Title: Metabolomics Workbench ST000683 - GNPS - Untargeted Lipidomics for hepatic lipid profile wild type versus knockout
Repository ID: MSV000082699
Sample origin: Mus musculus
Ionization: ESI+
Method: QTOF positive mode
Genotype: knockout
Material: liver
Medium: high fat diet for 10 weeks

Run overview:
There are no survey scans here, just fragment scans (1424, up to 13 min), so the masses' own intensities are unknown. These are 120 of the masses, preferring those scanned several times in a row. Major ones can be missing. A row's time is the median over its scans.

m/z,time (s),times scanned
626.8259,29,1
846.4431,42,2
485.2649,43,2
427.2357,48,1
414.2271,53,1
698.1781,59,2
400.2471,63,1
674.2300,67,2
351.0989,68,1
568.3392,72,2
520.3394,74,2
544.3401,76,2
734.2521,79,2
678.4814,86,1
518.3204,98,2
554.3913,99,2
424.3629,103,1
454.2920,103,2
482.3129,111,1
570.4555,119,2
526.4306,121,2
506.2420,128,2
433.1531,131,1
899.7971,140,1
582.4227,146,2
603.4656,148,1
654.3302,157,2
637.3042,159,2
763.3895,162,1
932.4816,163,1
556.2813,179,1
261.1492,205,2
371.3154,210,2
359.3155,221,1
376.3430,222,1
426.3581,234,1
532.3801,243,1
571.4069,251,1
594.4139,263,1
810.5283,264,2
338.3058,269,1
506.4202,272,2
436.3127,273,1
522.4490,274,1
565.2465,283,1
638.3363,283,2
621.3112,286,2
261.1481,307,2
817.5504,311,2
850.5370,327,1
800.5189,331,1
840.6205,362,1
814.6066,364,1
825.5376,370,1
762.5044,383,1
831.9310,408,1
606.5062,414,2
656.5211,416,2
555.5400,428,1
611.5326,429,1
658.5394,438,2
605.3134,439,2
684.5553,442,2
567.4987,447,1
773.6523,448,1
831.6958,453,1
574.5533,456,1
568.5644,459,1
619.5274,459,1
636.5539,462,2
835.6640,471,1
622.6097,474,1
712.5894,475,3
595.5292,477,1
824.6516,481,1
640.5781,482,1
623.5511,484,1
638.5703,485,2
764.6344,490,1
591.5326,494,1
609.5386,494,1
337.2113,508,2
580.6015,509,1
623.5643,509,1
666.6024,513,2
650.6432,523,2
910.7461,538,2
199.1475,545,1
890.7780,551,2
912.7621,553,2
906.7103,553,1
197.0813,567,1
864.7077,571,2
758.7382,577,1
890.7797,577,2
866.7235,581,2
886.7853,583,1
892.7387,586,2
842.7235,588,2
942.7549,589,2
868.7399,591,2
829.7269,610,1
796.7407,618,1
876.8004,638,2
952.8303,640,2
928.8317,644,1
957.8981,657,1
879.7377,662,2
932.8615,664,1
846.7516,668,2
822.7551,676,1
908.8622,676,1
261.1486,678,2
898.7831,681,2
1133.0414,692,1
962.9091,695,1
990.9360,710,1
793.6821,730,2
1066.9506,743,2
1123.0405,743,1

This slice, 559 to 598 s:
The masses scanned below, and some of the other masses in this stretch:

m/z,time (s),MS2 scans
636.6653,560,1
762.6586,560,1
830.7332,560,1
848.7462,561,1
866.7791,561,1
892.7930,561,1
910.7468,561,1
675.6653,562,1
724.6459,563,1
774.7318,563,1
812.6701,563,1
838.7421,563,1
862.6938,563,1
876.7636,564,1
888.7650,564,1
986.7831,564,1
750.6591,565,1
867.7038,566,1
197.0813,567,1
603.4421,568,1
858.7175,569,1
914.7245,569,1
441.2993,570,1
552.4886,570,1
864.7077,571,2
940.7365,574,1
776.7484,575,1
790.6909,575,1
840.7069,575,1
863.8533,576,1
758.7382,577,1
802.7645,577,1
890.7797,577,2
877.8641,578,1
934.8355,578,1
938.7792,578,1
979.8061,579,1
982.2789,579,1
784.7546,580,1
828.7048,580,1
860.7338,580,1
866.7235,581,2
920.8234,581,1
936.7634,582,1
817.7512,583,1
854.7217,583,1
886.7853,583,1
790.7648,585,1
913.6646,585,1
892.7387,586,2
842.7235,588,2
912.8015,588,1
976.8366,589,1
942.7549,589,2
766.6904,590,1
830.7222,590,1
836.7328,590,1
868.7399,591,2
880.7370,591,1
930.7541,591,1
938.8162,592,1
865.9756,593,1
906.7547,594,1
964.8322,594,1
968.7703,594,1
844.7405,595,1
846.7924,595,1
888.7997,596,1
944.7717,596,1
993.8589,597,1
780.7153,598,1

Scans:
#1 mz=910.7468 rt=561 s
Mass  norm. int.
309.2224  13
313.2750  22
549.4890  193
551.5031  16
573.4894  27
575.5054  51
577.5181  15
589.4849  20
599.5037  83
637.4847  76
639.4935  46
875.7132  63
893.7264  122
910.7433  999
Ion formula C55H101NNaO7+; adduct and structure open. This ion alone may not settle the call. Estimated probability 0.96.

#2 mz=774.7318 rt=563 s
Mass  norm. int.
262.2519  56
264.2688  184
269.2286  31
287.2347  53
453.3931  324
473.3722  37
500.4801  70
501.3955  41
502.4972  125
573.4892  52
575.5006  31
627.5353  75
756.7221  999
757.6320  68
Losses from the precursor: H2O to 756.7221. C50H96NO4+; most likely C50H95NO4 as [M+H]+. No structure assigned. Estimated probability 0.82.
Ranked candidates for C50H95NO4 [M+H]+: CCCCCCC=CCCCCCCCC(=O)OCC(NC(=O)CCCCCCCCCCCCCCC)C(O)C=CCCCCCCCCCCCCC (in silico): 4%; CCCCCCCCC=CCCCCCCCC(=O)NC(COC(=O)CCCCCCCCCCCCC)C(O)C=CCCCCCCCCCCCCC (in silico): 4%; not listed: 92%

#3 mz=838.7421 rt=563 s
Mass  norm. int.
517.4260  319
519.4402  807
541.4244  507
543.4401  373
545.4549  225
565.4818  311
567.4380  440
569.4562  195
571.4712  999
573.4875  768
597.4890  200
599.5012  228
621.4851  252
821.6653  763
Best ion formula, uncertain: C51H98NO7+. What was isolated is the M+2 isotope of that ion.

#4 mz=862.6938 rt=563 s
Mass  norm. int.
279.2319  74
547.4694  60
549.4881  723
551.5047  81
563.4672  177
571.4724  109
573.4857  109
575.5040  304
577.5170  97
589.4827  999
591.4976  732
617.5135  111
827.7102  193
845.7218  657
Best ion formula, uncertain: C55H92NO6+.

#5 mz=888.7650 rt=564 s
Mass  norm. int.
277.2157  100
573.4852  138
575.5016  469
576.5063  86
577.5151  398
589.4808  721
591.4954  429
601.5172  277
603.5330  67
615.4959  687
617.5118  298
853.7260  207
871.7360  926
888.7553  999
Losses from the precursor: NH3 to 871.7360, H2O + NH3 to 853.7260.

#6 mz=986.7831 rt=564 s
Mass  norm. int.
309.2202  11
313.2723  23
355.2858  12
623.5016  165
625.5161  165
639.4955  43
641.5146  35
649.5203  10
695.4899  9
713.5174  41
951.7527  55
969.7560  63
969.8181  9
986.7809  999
Losses from the precursor: NH3 to 969.7560, H2O + NH3 to 951.7527. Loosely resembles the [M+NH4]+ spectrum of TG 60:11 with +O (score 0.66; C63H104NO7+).

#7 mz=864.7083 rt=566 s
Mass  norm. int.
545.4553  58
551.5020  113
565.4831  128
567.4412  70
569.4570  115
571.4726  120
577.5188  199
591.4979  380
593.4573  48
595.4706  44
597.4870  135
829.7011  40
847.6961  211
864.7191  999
triacylglycerol; TG 52:8; C55H90O6; [M+NH4]+. Only the total of carbons and double bonds is known.

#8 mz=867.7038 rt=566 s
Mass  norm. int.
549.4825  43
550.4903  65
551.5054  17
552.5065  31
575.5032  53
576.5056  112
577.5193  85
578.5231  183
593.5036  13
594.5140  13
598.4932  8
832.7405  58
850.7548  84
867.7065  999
Best ion formula, uncertain: C53H96NaO7+.

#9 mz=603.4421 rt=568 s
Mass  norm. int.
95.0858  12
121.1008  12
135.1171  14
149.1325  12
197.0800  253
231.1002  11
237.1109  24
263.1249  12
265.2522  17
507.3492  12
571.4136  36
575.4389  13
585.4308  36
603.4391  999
Losses from the precursor: H2O to 585.4308. By mass alone: 135.1171 C10H15+. Ranked ion formulas (unconfirmed): C40H59O4+, score 0.83. If right, neutral C40H58O4, [M+H]+.

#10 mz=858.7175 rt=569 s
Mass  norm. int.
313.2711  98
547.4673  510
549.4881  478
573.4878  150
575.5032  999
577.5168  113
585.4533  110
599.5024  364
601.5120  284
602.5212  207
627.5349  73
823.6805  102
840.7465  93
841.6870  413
Losses from the precursor: H2O + NH3 to 823.6805. Best ion formula, uncertain: C53H96NO7+. Estimated probability 0.70. Class: Glycerolipids.

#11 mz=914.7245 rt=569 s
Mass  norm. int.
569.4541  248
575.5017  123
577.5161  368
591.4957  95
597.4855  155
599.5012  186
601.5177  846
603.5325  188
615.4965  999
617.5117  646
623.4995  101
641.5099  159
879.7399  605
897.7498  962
[M+NH4]+ of TG 56:11, C59H92O6 (rule-based lipid annotation). Sum composition; the individual chains are not resolved.

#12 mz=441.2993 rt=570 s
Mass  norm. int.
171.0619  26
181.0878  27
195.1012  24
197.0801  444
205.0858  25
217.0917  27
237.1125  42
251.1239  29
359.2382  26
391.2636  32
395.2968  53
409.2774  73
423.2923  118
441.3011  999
Losses from the precursor: CH2O2 to 395.2968. Best ion formula, uncertain: C28H41O4+. Estimated probability 0.53.
Ranked candidates for C28H40O4 [M+H]+: CCCCCC=CCC=CCC=CCC=CCCCC1=C(C)C(=O)C(OC)=C(OC)C1=O: 30%; not listed: 70%

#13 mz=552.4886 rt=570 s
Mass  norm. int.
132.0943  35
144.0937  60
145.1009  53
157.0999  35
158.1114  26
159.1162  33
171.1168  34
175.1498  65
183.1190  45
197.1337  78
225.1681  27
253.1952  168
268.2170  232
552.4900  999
By mass alone: 171.1168 C13H15+, 145.1009 C11H13+.

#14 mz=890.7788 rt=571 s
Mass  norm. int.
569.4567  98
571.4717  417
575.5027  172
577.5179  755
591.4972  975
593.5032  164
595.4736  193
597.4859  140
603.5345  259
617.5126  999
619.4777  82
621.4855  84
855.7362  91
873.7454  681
Ion formula C55H104NO7+; adduct and structure open. Estimated probability 0.99. Class: Glycerolipids.

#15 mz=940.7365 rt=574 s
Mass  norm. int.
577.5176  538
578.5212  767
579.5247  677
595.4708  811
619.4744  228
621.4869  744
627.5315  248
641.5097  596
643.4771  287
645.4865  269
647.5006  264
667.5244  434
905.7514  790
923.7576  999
Ion formula C61H98NO6+; adduct and structure open. Estimated probability 0.93. Class: Glycerolipids.

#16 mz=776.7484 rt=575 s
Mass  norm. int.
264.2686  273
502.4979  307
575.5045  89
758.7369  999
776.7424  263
Losses from the precursor: H2O to 758.7369. [M+H]+ of C50H97NO4; a weak lead is CCCCCCCCCCCCCC=CC(O)C(COC(=O)CCCCCCCCCCCCCCC)NC(=O)CCCCCCCCCCCCCCC or something close to it. Estimated probability 0.70. Class: Fatty Acyls.

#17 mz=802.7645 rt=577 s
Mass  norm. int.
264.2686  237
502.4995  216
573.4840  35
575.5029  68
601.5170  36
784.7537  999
Losses from the precursor: H2O to 784.7537. [M+H]+ of C52H99NO4; a weak lead is CCCCCCCCC=CCCCCCCCC(=O)OCC(NC(=O)CCCCCCCCCCCCCCC)C(O)C=CCCCCCCCCCCCCC or something close to it. Estimated probability 0.52.

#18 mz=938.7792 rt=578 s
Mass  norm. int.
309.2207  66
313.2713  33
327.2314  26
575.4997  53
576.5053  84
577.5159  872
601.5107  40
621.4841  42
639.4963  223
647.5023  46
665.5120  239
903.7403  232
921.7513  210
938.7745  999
Losses from the precursor: NH3 to 921.7513, H2O + NH3 to 903.7403. Best ion formula, uncertain: C59H104NO7+.

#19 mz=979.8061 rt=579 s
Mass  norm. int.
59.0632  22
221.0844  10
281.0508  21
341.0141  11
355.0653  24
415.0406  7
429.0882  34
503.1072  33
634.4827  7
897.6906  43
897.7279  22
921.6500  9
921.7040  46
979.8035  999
Best ion formula, uncertain: C61H107N2O7+. This ion alone may not settle the call.

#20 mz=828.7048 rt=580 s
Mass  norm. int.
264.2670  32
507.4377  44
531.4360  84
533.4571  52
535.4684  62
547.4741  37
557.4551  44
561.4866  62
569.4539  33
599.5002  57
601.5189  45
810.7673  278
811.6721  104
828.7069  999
Best ion formula, uncertain: C52H94NO6+. This scan alone may not settle the call. Estimated probability 0.89.

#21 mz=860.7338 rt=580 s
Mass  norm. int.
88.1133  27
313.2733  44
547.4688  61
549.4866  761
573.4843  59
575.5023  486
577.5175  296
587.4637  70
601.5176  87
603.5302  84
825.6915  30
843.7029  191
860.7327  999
Best ion formula, uncertain: C53H98NO7+.

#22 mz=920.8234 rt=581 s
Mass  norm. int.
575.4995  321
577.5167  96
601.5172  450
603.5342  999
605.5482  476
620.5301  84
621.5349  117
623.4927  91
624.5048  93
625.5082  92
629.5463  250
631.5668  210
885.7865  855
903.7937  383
Losses from the precursor: NH3 to 903.7937, H2O + NH3 to 885.7865. Best ion formula, uncertain: C57H110NO7+.

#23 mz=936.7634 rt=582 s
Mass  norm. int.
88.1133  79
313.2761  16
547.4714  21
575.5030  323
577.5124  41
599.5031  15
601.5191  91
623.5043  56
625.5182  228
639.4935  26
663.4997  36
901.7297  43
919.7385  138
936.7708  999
Losses from the precursor: NH3 to 919.7385, H2O + NH3 to 901.7297. Best ion formula, uncertain: C59H102NO7+. Estimated probability 0.87. Class: Glycerolipids.

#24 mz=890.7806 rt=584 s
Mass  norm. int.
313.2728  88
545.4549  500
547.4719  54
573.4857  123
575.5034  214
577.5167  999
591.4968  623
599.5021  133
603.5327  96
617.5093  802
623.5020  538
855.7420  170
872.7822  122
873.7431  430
Ion formula C55H104NO7+; adduct and structure open. Estimated probability 1.00. Class: Glycerolipids.

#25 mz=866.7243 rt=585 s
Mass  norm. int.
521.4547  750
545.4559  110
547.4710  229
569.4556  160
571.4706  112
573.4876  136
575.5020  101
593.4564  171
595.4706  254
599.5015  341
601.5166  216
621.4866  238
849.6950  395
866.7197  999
Level 3: TG 52:7 | C55H92O6 | [M+NH4]+.

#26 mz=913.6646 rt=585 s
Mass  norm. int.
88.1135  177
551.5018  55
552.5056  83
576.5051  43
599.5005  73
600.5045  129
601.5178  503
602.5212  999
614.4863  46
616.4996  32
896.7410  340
Best ion formula, uncertain: C57H94KO6+.

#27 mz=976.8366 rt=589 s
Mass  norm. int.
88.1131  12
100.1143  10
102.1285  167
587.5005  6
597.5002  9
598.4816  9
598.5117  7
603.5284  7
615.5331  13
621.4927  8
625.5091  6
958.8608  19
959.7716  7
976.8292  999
By mass alone: 102.1285 C6H16N+, 88.1131 C5H14N+.

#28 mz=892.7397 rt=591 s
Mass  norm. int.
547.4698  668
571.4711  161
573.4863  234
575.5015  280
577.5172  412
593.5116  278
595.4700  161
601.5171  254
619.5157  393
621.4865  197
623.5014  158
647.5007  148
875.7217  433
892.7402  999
Ion formula C57H98NO6+; adduct and structure open. Estimated probability 0.99. Class: Glycerolipids.

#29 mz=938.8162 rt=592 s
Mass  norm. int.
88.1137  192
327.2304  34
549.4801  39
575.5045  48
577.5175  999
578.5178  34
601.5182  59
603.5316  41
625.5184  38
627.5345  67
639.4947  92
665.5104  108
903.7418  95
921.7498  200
Best ion formula, uncertain: C60H108NO6+. The call may need more than this one scan. Estimated probability 0.51.

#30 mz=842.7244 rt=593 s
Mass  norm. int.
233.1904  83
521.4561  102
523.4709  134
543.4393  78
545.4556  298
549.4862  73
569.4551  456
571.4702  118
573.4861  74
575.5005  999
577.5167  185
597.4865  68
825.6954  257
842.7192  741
Level 3: TG 50:5 | C53H92O6 | [M+NH4]+. Only the total of carbons and double bonds is known.

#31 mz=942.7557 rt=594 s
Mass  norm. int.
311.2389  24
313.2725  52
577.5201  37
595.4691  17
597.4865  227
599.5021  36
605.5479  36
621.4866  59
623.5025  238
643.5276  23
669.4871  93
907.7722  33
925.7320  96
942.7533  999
[M+NH4]+ of TG 58:11, C61H96O6 (rule-based lipid annotation). Sum composition; the individual chains are not resolved.

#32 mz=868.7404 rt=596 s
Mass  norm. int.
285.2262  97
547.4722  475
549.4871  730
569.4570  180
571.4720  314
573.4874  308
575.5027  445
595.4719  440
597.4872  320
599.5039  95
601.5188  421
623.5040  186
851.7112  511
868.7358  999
Lipid: TG 52:6 (C55H94O6, [M+NH4]+). Only the total of carbons and double bonds is known.

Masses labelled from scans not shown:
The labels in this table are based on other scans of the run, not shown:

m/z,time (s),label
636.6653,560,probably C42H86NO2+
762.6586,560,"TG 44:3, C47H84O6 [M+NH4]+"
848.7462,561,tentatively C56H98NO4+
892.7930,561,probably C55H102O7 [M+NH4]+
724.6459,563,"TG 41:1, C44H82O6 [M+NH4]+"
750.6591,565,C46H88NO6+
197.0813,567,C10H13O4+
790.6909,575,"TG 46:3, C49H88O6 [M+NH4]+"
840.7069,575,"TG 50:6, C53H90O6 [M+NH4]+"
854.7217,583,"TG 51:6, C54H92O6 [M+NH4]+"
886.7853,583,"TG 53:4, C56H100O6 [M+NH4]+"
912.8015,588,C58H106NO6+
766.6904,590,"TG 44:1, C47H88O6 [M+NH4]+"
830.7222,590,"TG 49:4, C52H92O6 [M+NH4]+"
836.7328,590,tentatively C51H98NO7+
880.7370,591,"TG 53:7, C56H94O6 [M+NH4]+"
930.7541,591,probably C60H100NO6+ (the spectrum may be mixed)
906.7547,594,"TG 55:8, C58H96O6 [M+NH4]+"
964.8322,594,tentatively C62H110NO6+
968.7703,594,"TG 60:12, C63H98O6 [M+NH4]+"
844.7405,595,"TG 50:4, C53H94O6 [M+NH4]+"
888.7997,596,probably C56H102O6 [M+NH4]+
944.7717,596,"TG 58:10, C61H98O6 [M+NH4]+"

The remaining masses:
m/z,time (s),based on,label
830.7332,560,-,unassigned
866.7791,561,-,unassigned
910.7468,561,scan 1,probably C55H101NNaO7+
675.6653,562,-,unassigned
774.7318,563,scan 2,probably C50H95NO4 [M+H]+
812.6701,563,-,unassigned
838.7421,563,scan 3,perhaps an isotope peak of C51H98NO7+
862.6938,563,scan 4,tentatively C55H92NO6+
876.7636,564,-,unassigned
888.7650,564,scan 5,unassigned
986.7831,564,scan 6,unassigned
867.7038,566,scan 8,tentatively C53H96NaO7+
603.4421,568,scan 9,unassigned
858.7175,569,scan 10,tentatively C53H96NO7+
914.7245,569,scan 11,"TG 56:11, C59H92O6 [M+NH4]+"
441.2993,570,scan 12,tentatively C28H41O4+
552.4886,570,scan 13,unassigned
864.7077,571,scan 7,"TG 52:8, C55H90O6 [M+NH4]+"
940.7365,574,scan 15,C61H98NO6+
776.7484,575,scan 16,"tentatively CCCCCCCCCCCCCC=CC(O)C(COC(=O)CCCCCCCCCCCCCCC)NC(=O)CCCCCCCCCCCCCCC or an isomer, C50H97NO4 [M+H]+"
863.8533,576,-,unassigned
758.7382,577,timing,probably [M+H-H2O]+ of the molecule that gives 776.7484 (C50H97NO4)
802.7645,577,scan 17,"tentatively CCCCCCCCC=CCCCCCCCC(=O)OCC(NC(=O)CCCCCCCCCCCCCCC)C(O)C=CCCCCCCCCCCCCC or an isomer, C52H99NO4 [M+H]+"
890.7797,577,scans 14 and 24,C55H104NO7+
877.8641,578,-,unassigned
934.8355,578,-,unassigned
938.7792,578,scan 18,tentatively C59H104NO7+
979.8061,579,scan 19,tentatively C61H107N2O7+
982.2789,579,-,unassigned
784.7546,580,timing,probably [M+H-H2O]+ of the molecule that gives 802.7645 (C52H99NO4)
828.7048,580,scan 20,tentatively C52H94NO6+
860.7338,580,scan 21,tentatively C53H98NO7+
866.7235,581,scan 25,"TG 52:7, C55H92O6 [M+NH4]+"
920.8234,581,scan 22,tentatively C57H110NO7+
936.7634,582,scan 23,tentatively C59H102NO7+
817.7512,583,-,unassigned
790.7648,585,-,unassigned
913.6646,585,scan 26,tentatively C57H94KO6+
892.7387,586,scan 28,C57H98NO6+
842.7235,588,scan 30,"TG 50:5, C53H92O6 [M+NH4]+"
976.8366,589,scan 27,unassigned
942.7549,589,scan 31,"TG 58:11, C61H96O6 [M+NH4]+"
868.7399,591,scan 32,"TG 52:6, C55H94O6 [M+NH4]+"
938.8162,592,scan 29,tentatively C60H108NO6+
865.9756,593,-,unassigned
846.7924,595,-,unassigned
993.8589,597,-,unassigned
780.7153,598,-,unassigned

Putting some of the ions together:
- At 575 s, 2 masses probably come from one molecule, tentatively CCCCCCCCCCCCCC=CC(O)C(COC(=O)CCCCCCCCCCCCCCC)NC(=O)CCCCCCCCCCCCCCC or an isomer (C50H97NO4): 776.7484 [M+H]+ and 758.7382 [M+H-H2O]+.
- At 577 s, 2 masses probably come from one molecule, tentatively CCCCCCCCC=CCCCCCCCC(=O)OCC(NC(=O)CCCCCCCCCCCCCCC)C(O)C=CCCCCCCCCCCCCC or an isomer (C52H99NO4): 802.7645 [M+H]+ and 784.7546 [M+H-H2O]+.